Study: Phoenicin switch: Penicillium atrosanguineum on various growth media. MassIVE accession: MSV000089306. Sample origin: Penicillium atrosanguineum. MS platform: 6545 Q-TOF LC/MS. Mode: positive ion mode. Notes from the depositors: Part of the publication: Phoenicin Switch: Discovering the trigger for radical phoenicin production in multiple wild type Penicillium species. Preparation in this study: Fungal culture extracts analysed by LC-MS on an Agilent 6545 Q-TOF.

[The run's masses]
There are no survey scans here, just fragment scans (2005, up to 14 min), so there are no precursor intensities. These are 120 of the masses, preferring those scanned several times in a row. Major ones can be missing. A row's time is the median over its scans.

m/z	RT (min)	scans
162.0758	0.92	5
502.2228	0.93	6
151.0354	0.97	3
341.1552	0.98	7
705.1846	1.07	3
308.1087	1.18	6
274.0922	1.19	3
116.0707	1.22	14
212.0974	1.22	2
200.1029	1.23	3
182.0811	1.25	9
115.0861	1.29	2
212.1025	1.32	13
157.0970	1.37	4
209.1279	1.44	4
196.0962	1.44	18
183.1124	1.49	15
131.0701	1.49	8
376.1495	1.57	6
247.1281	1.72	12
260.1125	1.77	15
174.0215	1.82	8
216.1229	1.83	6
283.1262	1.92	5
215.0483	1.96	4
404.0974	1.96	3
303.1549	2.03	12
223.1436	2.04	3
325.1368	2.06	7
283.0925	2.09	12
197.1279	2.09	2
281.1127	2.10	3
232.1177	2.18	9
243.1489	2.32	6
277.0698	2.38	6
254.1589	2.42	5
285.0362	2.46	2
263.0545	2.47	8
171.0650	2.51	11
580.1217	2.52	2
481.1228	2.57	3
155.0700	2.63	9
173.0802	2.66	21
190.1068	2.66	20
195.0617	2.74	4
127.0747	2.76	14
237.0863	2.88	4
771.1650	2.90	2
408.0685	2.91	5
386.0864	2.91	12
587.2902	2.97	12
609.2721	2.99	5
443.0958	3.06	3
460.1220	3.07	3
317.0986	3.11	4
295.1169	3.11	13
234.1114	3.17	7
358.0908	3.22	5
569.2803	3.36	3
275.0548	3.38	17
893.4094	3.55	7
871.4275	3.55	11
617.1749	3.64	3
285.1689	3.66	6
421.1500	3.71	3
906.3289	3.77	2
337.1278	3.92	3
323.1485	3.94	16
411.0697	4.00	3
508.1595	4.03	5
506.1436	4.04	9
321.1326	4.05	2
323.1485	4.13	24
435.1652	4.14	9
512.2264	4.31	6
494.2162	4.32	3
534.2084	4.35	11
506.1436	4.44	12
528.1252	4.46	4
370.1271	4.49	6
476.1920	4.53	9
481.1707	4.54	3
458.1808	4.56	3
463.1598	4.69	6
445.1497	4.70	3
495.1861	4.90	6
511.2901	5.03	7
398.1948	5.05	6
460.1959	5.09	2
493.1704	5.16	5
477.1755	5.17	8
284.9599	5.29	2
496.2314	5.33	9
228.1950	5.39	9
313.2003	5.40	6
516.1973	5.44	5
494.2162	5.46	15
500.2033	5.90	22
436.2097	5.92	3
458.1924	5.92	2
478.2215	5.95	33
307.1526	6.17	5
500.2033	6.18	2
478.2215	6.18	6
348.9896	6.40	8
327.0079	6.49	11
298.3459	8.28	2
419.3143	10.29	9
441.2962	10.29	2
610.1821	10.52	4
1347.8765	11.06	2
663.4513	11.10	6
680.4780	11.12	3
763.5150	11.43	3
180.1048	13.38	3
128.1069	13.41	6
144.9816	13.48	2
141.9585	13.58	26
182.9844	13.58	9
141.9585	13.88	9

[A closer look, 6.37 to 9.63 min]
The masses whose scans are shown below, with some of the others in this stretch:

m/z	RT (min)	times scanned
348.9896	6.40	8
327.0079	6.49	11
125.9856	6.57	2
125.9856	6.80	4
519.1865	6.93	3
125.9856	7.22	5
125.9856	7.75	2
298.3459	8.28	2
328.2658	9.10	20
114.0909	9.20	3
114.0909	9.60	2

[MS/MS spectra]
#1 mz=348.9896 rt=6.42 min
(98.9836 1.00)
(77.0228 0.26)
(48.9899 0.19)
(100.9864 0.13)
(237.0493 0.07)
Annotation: Ion formula probably C9H18Cl3NaO4P+. This scan alone may not settle the call.

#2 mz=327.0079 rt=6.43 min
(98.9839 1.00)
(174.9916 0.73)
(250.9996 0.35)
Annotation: Ion formula probably C9H19Cl3O4P+.
Ranked candidates for C9H18Cl3O4P [M+H]+: 39% Tris(2-chloropropyl) phosphate, CC(Cl)COP(=O)(OCC(C)Cl)OCC(C)Cl; 17% Tris(1-chloro-2-propyl)phosphate, CC(CCl)OP(=O)(OC(C)CCl)OC(C)CCl; 6% bis(1-chloropropan-2-yl) 2-chloropropyl phosphate, CC(Cl)COP(=O)(OC(C)CCl)OC(C)CCl; 4% 1-chloropropan-2-yl bis(2-chloropropyl) phosphate, CC(Cl)COP(=O)(OCC(C)Cl)OC(C)CCl; 4% Tris(3-chloropropyl) phosphate, O=P(OCCCCl)(OCCCCl)OCCCCl; 30% something else

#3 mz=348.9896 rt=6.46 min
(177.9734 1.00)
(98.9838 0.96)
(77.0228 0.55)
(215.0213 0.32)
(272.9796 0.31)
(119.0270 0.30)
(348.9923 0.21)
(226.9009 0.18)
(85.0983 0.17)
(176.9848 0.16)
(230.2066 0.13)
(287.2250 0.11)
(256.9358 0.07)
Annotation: Ion formula probably C9H18Cl3NaO4P+. This scan alone may not settle the call.

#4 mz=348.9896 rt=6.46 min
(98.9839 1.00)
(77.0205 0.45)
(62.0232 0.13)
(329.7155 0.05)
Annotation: Ion formula probably C9H18Cl3NaO4P+. This scan alone may not settle the call.

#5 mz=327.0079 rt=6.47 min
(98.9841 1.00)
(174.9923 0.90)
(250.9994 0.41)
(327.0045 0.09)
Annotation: Ion formula probably C9H19Cl3O4P+.

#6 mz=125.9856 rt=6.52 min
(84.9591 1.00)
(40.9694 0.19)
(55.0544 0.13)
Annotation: Likely inorganic or metal-containing ion. This scan alone may not settle the call.

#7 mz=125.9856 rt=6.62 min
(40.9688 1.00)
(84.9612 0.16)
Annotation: Likely inorganic or metal-containing ion. This scan alone may not settle the call.

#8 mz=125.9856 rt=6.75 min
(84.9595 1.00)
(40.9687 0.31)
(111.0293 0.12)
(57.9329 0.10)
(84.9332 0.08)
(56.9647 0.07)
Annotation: Likely inorganic or metal-containing ion. This scan alone may not settle the call.

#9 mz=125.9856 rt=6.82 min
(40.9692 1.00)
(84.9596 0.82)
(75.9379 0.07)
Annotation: Likely inorganic or metal-containing ion. This scan alone may not settle the call.

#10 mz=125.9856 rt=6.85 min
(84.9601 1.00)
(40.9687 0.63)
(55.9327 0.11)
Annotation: Likely inorganic or metal-containing ion.

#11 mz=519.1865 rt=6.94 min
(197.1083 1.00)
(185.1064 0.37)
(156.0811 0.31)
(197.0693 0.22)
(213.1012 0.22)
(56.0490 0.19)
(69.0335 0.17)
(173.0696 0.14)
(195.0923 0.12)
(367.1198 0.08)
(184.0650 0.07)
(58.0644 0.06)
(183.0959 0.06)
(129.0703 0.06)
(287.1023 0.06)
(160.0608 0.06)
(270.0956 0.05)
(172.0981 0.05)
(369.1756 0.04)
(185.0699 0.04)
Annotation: Reads as calcium adduct ion (CaC17H39N2O11S+).

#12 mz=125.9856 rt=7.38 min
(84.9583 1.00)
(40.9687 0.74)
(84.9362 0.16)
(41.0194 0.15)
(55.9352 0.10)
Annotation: Likely inorganic or metal-containing ion.

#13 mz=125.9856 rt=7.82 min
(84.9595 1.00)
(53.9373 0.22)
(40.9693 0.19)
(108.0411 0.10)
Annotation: Likely inorganic or metal-containing ion.

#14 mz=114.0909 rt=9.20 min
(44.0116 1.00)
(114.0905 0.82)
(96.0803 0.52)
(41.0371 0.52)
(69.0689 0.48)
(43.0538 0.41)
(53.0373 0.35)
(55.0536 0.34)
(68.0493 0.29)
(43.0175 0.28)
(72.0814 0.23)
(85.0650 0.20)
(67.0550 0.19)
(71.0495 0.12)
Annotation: The ion is C6H12NO+. This scan alone may not settle the call.
Assigned peaks: m/z 114.0905 C6H12NO+ precursor; m/z 96.0803 C6H10N+; m/z 85.0650 C5H9O+; m/z 72.0814 C4H10N+; m/z 71.0495 C4H7O+; m/z 69.0689 C5H9+; m/z 68.0493 C4H6N+; m/z 67.0550 C5H7+; m/z 55.0536 C4H7+; m/z 43.0538 C3H7+; m/z 43.0175 C2H3O+

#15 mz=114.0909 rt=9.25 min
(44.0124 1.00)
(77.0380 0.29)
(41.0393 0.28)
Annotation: [M+H]+ of C6H11NO; a weak lead is Caprolactam, OC1=NCCCCC1 or something close to it.
Ranked candidates for C6H11NO [M+H]+: 42% Caprolactam, OC1=NCCCCC1; 7% Cyclohexanone oxime, ON=C1CCCCC1; 4% cyclopentanecarboxamide, NC(=O)C1CCCC1; 47% something else
Assigned peaks: m/z 44.0124 CH2NO+; m/z 41.0393 C3H5+

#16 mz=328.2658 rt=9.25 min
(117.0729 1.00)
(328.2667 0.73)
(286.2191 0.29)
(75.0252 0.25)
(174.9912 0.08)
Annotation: Neutral losses: C3H6 to 286.2191. Tentative formulas, best first: C19H38NOS+, score 0.48. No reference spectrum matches.

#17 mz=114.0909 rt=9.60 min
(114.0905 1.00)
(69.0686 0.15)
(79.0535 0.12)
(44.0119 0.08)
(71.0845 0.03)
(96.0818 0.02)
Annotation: The ion is C6H12NO+.

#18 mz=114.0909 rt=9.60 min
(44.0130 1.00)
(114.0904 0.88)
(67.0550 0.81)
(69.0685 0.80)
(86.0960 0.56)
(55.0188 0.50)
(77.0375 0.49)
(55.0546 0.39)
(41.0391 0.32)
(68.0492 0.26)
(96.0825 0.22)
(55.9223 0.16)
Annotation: [M+H]+ of C6H11NO, probably Caprolactam, OC1=NCCCCC1. This scan alone may not settle the call.
Ranked candidates for C6H11NO [M+H]+: 87% Caprolactam, OC1=NCCCCC1; 3% Cyclohexanone oxime, ON=C1CCCCC1; 10% something else
Assigned peaks: m/z 114.0904 C6H12NO+ precursor; m/z 86.0960 C5H12N+; m/z 68.0492 C4H6N+; m/z 67.0550 C5H7+; m/z 55.0546 C4H7+; m/z 44.0130 CH2NO+; m/z 41.0391 C3H5+

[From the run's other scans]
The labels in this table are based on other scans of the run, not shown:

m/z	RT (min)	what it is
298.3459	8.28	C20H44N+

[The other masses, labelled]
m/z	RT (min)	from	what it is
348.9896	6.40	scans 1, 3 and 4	tentatively C9H18Cl3NaO4P+
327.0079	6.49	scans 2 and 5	tentatively C9H19Cl3O4P+
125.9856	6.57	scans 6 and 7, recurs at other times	probably an inorganic or metal-containing ion (perhaps background, or a peak's tail)
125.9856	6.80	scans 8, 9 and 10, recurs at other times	probably an inorganic or metal-containing ion (perhaps background, or a peak's tail)
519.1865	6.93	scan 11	probably a calcium adduct ion
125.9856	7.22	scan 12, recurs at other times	probably an inorganic or metal-containing ion (perhaps background, or a peak's tail)
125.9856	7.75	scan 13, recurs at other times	probably an inorganic or metal-containing ion (perhaps background, or a peak's tail)
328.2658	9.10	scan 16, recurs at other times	unknown (perhaps background, or a peak's tail)
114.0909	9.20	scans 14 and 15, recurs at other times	tentatively Caprolactam or an isomer, C6H11NO [M+H]+, usually a lab contaminant (perhaps background, or a peak's tail)
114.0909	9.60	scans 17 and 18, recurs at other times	likely Caprolactam, C6H11NO [M+H]+, usually a lab contaminant (perhaps background, or a peak's tail)